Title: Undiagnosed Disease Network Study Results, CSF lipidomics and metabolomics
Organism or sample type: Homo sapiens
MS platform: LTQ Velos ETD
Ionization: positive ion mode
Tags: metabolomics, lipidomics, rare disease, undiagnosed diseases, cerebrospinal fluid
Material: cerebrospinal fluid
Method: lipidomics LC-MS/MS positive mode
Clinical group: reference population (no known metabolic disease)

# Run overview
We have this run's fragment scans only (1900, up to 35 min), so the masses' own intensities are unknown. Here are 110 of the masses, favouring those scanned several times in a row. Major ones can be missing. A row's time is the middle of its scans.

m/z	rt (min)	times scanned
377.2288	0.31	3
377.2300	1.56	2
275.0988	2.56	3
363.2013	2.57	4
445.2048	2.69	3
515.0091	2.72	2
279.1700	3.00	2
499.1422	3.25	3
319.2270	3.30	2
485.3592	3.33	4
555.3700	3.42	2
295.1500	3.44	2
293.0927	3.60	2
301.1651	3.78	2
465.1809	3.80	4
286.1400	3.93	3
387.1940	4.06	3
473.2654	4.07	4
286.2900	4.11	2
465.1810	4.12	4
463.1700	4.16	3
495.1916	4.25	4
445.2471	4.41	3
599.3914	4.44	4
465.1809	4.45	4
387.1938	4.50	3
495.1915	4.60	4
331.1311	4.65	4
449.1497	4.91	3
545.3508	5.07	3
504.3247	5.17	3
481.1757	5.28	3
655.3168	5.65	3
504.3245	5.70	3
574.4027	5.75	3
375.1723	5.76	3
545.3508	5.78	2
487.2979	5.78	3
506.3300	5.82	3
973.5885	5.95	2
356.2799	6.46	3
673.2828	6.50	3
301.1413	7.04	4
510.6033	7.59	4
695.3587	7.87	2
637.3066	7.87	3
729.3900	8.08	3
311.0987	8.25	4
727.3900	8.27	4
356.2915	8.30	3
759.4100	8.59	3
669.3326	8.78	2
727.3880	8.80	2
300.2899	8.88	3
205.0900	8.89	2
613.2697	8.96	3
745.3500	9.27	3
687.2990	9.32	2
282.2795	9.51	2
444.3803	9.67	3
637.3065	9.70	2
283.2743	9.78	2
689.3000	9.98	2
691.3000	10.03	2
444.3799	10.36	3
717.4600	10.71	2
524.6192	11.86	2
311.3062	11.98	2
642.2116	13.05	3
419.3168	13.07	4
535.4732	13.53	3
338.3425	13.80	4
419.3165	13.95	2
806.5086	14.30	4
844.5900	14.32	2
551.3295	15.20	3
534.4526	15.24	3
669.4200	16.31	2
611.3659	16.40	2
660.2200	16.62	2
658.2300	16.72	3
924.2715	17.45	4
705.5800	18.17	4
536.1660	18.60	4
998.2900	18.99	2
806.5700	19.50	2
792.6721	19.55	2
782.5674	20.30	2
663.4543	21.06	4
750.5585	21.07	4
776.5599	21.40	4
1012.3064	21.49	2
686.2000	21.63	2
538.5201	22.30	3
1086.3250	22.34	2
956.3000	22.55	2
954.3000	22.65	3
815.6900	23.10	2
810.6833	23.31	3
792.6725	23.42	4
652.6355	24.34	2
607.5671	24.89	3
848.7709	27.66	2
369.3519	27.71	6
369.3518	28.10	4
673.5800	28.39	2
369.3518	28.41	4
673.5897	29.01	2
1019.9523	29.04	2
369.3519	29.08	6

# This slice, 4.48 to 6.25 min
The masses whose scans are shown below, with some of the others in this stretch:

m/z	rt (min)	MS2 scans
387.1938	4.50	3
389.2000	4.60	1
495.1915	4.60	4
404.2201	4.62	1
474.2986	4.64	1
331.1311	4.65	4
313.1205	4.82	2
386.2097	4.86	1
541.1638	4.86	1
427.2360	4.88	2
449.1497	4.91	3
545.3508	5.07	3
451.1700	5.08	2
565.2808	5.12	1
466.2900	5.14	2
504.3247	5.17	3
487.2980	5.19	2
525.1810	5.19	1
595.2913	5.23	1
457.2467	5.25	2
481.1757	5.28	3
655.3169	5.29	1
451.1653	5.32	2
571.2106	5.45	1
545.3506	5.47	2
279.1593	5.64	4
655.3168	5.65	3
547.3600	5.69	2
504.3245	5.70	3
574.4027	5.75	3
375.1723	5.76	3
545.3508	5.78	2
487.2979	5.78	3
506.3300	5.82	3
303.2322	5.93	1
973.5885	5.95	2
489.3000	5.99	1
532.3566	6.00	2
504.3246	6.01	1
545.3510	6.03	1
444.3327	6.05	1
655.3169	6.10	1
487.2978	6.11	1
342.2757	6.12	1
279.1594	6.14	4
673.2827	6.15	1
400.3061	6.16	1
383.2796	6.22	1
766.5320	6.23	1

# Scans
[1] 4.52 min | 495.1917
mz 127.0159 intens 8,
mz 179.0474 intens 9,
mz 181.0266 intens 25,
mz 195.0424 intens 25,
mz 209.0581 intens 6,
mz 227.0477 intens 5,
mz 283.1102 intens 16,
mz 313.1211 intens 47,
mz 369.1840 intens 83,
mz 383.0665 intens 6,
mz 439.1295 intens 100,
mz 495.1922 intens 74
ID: Ranked ion formulas (unconfirmed): C21H37O9P2+, score 0.82. If right, neutral C21H36O9P2, [M+H]+. Under C21H37O9P2+: assigned ions: 439.1295 C17H29O9P2+, 383.0665 C13H21O9P2+, 369.1840 C19H30O5P+, 313.1211 C15H22O5P+, 283.1102 C14H20O4P+, 227.0477 C10H12O4P+, 209.0581 C7H14O5P+, 195.0424 C6H12O5P+, 181.0266 C5H10O5P+, 179.0474 C6H12O4P+, 127.0159 C2H8O4P+. Mass differences fit C4H8 to 439.1295.

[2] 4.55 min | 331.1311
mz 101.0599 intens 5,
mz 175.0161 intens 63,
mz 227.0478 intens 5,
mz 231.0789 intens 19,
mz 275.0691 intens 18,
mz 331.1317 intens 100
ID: Best ion formula, uncertain: C15H24O6P+. Estimated probability 0.50.
Ranked candidates for C15H23O6P [M+H]+:
  CCCCOP(=O)(OCC1(CO)COC1)Oc1ccccc1 (in silico) (0.15)
  other (0.85)
Peaks:
  m/z 101.0599 C5H9O2+
  m/z 175.0161 C6H8O4P+
  m/z 227.0478 C10H12O4P+
  m/z 231.0789 C10H16O4P+
  m/z 275.0691 C11H16O6P+ (C4H8 lost)
  m/z 331.1317 precursor

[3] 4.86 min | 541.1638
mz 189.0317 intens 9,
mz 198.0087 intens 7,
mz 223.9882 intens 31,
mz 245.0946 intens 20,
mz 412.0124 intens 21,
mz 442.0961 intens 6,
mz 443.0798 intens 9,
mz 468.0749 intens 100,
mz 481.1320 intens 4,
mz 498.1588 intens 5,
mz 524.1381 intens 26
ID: Ranked ion formulas (unconfirmed): C21H30N2NaO13+, score 0.59. If right, neutral C21H30N2O13, [M+Na]+. Under C21H30N2NaO13+: peaks explained: 524.1381 C21H27NNaO13+, 498.1588 C20H29NNaO12+, 481.1320 C20H26NaO12+, 468.0749 C17H19NNaO13+, 443.0798 C16H20NaO13+, 442.0961 C16H21NNaO12+, 412.0124 C13H11NNaO13+. Mass differences fit NH3 to 524.1381.

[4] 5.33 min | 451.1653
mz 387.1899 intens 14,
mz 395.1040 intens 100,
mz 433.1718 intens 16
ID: Ranked ion formulas (unconfirmed): C28H23N2O4+, score 0.09. Mass differences fit C4H8 to 395.1040.

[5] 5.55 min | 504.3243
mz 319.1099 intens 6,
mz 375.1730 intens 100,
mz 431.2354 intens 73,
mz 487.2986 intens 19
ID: Best ion formula, uncertain: C29H47NO4P+. Estimated probability 0.59.
Ranked candidates for C29H43O4P [M+NH4]+:
  CC(C)(C)c1cc2c(c(C(C)(C)C)c1)OP(=O)(O)Oc1c(cc(C(C)(C)C)cc1C(C)(C)C)C2 (0.47)
  other (0.53)
Peaks:
  m/z 319.1099 C17H20O4P+
  m/z 375.1730 C21H28O4P+
  m/z 431.2354 C25H36O4P+ (C4H11N lost)
  m/z 487.2986 C29H44O4P+ (NH3 lost)

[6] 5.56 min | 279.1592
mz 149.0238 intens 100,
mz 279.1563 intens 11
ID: Tentatively Dibutyl phthalate, CCCCOC(=O)c1ccccc1C(=O)OCCCC or a related isomer (C16H22O4, [M+H]+). Estimated probability 0.51. Class: Benzene and substituted derivatives.
Peaks:
  m/z 149.0238 C8H5O3+

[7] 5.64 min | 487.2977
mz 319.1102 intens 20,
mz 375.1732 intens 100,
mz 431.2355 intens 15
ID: Tentatively CC(C)(C)c1cc2c(c(C(C)(C)C)c1)OP(=O)(O)Oc1c(cc(C(C)(C)C)cc1C(C)(C)C)C2 (C29H43O4P, [M+H]+). Estimated probability 0.54. Class: Organic phosphoric acids and derivatives.
Ranked candidates for C29H43O4P [M+H]+:
  CC(C)(C)c1cc2c(c(C(C)(C)C)c1)OP(=O)(O)Oc1c(cc(C(C)(C)C)cc1C(C)(C)C)C2 (0.54)
  CC(C)(C)c1ccc2c(C(C)(C)C)c1Cc1c(C(C)(C)C)ccc(c1C(C)(C)C)OP(=O)(O)O2 (0.04)
  COP1(=O)Oc2c(cc(C(C)(C)C)cc2C(C)(C)C)-c2cc(C(C)(C)C)cc(C(C)(C)C)c2O1 (0.04)
  CC(C)(C)c1cc2c(c(C(C)(C)C)c1)Cc1c(cc(C(C)(C)C)cc1C(C)(C)C)OP(=O)(O)O2 (0.04)
  other (0.34)
Peaks:
  m/z 319.1102 C17H20O4P+
  m/z 375.1732 C21H28O4P+
  m/z 431.2355 C25H36O4P+ (C4H8 lost)

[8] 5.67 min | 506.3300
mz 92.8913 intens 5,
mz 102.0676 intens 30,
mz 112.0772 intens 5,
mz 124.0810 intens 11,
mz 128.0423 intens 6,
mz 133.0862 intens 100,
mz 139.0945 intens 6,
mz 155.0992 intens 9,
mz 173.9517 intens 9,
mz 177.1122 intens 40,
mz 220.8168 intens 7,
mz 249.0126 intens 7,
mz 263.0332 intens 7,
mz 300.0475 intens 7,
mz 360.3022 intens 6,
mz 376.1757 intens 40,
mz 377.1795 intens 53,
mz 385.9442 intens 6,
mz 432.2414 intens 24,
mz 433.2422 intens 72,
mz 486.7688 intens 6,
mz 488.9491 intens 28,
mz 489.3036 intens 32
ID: Ranked ion formulas (unconfirmed): C29H48NO4S+, score 0.48. Mass differences fit NH3 to 489.3036. Low-mass fragments fit 133.0862 C6H13O3+. Often a marker: 133.0862 (polyethylene glycol unit); isomers are possible.

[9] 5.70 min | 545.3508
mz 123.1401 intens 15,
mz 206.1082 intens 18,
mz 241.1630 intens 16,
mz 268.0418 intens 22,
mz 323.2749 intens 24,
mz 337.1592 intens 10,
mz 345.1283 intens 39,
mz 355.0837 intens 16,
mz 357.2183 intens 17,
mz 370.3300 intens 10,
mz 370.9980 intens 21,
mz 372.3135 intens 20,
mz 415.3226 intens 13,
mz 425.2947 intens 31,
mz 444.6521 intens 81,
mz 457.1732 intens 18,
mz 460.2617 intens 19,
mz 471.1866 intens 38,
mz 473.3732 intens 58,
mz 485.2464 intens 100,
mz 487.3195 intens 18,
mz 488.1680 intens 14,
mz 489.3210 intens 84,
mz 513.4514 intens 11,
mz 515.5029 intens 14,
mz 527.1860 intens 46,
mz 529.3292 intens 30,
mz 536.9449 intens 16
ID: Best ion formula, uncertain: C31H50N2O4P+. This ion alone may not settle the call.

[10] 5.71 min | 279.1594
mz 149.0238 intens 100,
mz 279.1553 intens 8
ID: Tentatively Dibutyl phthalate, CCCCOC(=O)c1ccccc1C(=O)OCCCC or a related isomer (C16H22O4, [M+H]+). Estimated probability 0.51. Class: Benzene and substituted derivatives.
Peaks:
  m/z 149.0238 C8H5O3+

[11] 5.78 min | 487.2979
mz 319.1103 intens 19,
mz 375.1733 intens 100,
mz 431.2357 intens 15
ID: Tentatively CC(C)(C)c1cc2c(c(C(C)(C)C)c1)OP(=O)(O)Oc1c(cc(C(C)(C)C)cc1C(C)(C)C)C2 (C29H43O4P, [M+H]+). Estimated probability 0.54. Class: Organic phosphoric acids and derivatives.
Ranked candidates for C29H43O4P [M+H]+:
  CC(C)(C)c1cc2c(c(C(C)(C)C)c1)OP(=O)(O)Oc1c(cc(C(C)(C)C)cc1C(C)(C)C)C2 (0.54)
  CC(C)(C)c1ccc2c(C(C)(C)C)c1Cc1c(C(C)(C)C)ccc(c1C(C)(C)C)OP(=O)(O)O2 (0.04)
  COP1(=O)Oc2c(cc(C(C)(C)C)cc2C(C)(C)C)-c2cc(C(C)(C)C)cc(C(C)(C)C)c2O1 (0.04)
  CC(C)(C)c1cc2c(c(C(C)(C)C)c1)Cc1c(cc(C(C)(C)C)cc1C(C)(C)C)OP(=O)(O)O2 (0.04)
  other (0.34)
Peaks:
  m/z 319.1103 C17H20O4P+
  m/z 375.1733 C21H28O4P+
  m/z 431.2357 C25H36O4P+ (C4H8 lost)

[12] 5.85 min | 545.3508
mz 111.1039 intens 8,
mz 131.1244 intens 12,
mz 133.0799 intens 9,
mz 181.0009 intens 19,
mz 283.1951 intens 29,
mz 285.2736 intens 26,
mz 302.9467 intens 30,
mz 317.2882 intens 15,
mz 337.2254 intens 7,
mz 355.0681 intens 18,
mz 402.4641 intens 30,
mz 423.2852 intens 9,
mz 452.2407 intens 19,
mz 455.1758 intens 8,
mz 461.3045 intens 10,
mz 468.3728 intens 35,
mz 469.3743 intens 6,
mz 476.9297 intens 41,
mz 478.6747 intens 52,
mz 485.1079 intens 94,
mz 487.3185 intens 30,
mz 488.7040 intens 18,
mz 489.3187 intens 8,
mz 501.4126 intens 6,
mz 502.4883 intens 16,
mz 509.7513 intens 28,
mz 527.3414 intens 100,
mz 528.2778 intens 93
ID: Best ion formula, uncertain: C31H50N2O4P+. This ion alone may not settle the call. Some main peaks are unassigned, so the spectrum may be mixed.

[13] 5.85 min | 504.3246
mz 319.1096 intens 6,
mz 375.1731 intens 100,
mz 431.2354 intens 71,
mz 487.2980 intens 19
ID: This mass peaks at the same time as that of scan 7, and together they fit one molecule, C29H43O4P, as [M+H]+ there and [M+NH4]+ here. The ion is then C29H47NO4P+.
Ranked candidates for C29H43O4P [M+NH4]+:
  CC(C)(C)c1cc2c(c(C(C)(C)C)c1)OP(=O)(O)Oc1c(cc(C(C)(C)C)cc1C(C)(C)C)C2 (0.47)
  other (0.53)
Peaks:
  m/z 319.1096 C17H20O4P+
  m/z 375.1731 C21H28O4P+
  m/z 431.2354 C25H36O4P+ (C4H11N lost)
  m/z 487.2980 C29H44O4P+ (NH3 lost)

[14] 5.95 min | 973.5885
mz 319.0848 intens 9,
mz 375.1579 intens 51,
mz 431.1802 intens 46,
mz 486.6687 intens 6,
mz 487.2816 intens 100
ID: Best ion formula, uncertain: C58H87O8P2+. A better scan would help confirm this.

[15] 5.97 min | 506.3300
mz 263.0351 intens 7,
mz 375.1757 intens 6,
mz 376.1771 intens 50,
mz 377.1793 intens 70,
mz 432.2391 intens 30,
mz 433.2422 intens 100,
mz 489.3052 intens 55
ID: Best ion formula, uncertain: C29H47NO4P+. What was isolated is the M+2 isotope of that ion.

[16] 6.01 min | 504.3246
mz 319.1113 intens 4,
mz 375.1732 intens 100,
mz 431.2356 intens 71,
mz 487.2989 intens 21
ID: Best ion formula, uncertain: C29H47NO4P+. Estimated probability 0.59.
Ranked candidates for C29H43O4P [M+NH4]+:
  CC(C)(C)c1cc2c(c(C(C)(C)C)c1)OP(=O)(O)Oc1c(cc(C(C)(C)C)cc1C(C)(C)C)C2 (0.47)
  other (0.53)
Peaks:
  m/z 319.1113 C17H20O4P+
  m/z 375.1732 C21H28O4P+
  m/z 431.2356 C25H36O4P+ (C4H11N lost)
  m/z 487.2989 C29H44O4P+ (NH3 lost)

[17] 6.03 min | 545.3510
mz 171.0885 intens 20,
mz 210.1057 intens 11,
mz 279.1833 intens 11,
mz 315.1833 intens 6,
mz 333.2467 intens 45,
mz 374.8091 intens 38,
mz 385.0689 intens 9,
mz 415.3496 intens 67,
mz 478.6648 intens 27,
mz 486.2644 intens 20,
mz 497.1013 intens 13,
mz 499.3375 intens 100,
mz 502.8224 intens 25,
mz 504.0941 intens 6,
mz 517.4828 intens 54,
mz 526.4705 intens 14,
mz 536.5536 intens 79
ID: Best ion formula, uncertain: C31H50N2O4P+. This ion alone may not settle the call.

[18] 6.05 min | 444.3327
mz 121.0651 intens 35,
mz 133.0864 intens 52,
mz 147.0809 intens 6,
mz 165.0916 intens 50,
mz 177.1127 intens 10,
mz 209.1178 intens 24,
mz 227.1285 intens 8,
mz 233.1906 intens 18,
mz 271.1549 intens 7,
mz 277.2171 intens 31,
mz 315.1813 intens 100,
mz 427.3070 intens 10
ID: Ion formula C24H46NO6+; adduct and structure open. Estimated probability 1.00. Class: Benzene and substituted derivatives.
Peaks:
  m/z 121.0651 C8H9O+
  m/z 147.0809 C10H11O+
  m/z 165.0916 C10H13O2+
  m/z 209.1178 C12H17O3+
  m/z 227.1285 C12H19O4+
  m/z 233.1906 C16H25O+
  m/z 271.1549 C14H23O5+
  m/z 315.1813 C16H27O6+
  m/z 427.3070 C24H43O6+ (NH3 lost)

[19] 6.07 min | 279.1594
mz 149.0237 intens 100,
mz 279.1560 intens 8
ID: Tentatively Dibutyl phthalate, CCCCOC(=O)c1ccccc1C(=O)OCCCC or a related isomer (C16H22O4, [M+H]+). Estimated probability 0.51. Class: Benzene and substituted derivatives.
Peaks:
  m/z 149.0237 C8H5O3+

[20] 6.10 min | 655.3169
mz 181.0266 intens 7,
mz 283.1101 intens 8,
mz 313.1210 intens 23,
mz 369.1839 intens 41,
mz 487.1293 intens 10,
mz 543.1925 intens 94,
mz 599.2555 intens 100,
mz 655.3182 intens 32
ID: Ranked ion formulas (unconfirmed): C33H53O9P2+, score 0.30. Mass differences fit C4H8 to 599.2555.

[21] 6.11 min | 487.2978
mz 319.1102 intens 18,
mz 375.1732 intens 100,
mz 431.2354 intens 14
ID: Tentatively CC(C)(C)c1cc2c(c(C(C)(C)C)c1)OP(=O)(O)Oc1c(cc(C(C)(C)C)cc1C(C)(C)C)C2 (C29H43O4P, [M+H]+). Estimated probability 0.53. Class: Organic phosphoric acids and derivatives.
Ranked candidates for C29H43O4P [M+H]+:
  CC(C)(C)c1cc2c(c(C(C)(C)C)c1)OP(=O)(O)Oc1c(cc(C(C)(C)C)cc1C(C)(C)C)C2 (0.53)
  CC(C)(C)c1ccc2c(C(C)(C)C)c1Cc1c(C(C)(C)C)ccc(c1C(C)(C)C)OP(=O)(O)O2 (0.04)
  COP1(=O)Oc2c(cc(C(C)(C)C)cc2C(C)(C)C)-c2cc(C(C)(C)C)cc(C(C)(C)C)c2O1 (0.04)
  CC(C)(C)c1cc2c(c(C(C)(C)C)c1)Cc1c(cc(C(C)(C)C)cc1C(C)(C)C)OP(=O)(O)O2 (0.04)
  other (0.35)
Peaks:
  m/z 319.1102 C17H20O4P+
  m/z 375.1732 C21H28O4P+
  m/z 431.2354 C25H36O4P+ (C4H8 lost)

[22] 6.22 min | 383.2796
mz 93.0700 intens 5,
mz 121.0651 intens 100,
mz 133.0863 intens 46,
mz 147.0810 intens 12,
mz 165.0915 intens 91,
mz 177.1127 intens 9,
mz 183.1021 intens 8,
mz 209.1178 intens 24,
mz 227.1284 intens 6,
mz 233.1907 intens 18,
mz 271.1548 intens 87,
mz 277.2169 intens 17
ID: Ion formula C22H39O5+; adduct and structure open. Estimated probability 1.00. Class: Benzene and substituted derivatives.
Peaks:
  m/z 93.0700 C7H9+
  m/z 121.0651 C8H9O+
  m/z 147.0810 C10H11O+
  m/z 165.0915 C10H13O2+
  m/z 183.1021 C10H15O3+
  m/z 209.1178 C12H17O3+
  m/z 227.1284 C12H19O4+
  m/z 233.1907 C16H25O+
  m/z 271.1548 C14H23O5+
  m/z 277.2169 C18H29O2+

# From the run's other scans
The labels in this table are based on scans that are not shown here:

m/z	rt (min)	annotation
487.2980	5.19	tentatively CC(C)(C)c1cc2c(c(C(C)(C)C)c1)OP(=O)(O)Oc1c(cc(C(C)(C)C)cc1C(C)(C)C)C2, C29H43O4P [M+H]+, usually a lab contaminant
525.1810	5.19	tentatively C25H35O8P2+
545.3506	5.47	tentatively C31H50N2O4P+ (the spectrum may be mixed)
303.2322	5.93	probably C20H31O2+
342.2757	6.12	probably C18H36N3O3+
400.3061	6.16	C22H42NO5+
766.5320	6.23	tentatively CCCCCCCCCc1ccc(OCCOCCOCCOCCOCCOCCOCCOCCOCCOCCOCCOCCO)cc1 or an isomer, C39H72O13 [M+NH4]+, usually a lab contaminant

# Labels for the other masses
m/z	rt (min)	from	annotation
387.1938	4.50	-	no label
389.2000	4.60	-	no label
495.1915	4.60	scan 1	no label
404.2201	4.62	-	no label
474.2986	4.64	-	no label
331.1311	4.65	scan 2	tentatively C15H24O6P+
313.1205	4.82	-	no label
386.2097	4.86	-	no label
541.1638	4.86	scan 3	no label
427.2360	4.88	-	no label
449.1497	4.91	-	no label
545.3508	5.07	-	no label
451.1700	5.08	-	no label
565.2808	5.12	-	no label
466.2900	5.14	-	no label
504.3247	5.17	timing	probably [M+NH4]+ of the molecule that gives 487.2980 (C29H43O4P), usually a lab contaminant
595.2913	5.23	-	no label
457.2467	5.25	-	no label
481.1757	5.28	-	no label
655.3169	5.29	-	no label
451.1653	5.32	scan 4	no label
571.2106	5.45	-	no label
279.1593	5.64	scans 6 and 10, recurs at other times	tentatively Dibutyl phthalate or an isomer, C16H22O4 [M+H]+, usually a lab contaminant (perhaps background, or a peak's tail)
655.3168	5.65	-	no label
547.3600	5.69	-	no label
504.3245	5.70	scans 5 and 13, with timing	probably [M+NH4]+ of the molecule that gives 487.2979 (C29H43O4P), usually a lab contaminant
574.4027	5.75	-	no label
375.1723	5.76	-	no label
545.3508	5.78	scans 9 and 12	tentatively C31H50N2O4P+
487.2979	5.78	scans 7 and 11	tentatively CC(C)(C)c1cc2c(c(C(C)(C)C)c1)OP(=O)(O)Oc1c(cc(C(C)(C)C)cc1C(C)(C)C)C2, C29H43O4P [M+H]+, usually a lab contaminant
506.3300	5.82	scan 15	perhaps an isotope peak of C29H47NO4P+
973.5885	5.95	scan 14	tentatively C58H87O8P2+
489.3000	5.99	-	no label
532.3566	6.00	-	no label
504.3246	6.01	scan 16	tentatively C29H47NO4P+
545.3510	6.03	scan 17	tentatively C31H50N2O4P+
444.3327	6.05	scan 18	C24H46NO6+
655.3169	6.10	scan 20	no label
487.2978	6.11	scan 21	tentatively CC(C)(C)c1cc2c(c(C(C)(C)C)c1)OP(=O)(O)Oc1c(cc(C(C)(C)C)cc1C(C)(C)C)C2, C29H43O4P [M+H]+, usually a lab contaminant
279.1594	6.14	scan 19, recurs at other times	tentatively Dibutyl phthalate or an isomer, C16H22O4 [M+H]+, usually a lab contaminant (perhaps background, or a peak's tail)
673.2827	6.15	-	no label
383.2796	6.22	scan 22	C22H39O5+

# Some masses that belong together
- At 5.19 min, 2 masses probably come from one molecule, tentatively CC(C)(C)c1cc2c(c(C(C)(C)C)c1)OP(=O)(O)Oc1c(cc(C(C)(C)C)cc1C(C)(C)C)C2 (C29H43O4P), usually a lab contaminant: 487.2980 [M+H]+ and 504.3247 [M+NH4]+.
- At 5.78 min, 2 masses probably come from one molecule, tentatively CC(C)(C)c1cc2c(c(C(C)(C)C)c1)OP(=O)(O)Oc1c(cc(C(C)(C)C)cc1C(C)(C)C)C2 (C29H43O4P), usually a lab contaminant: 487.2979 [M+H]+ and 504.3245 [M+NH4]+.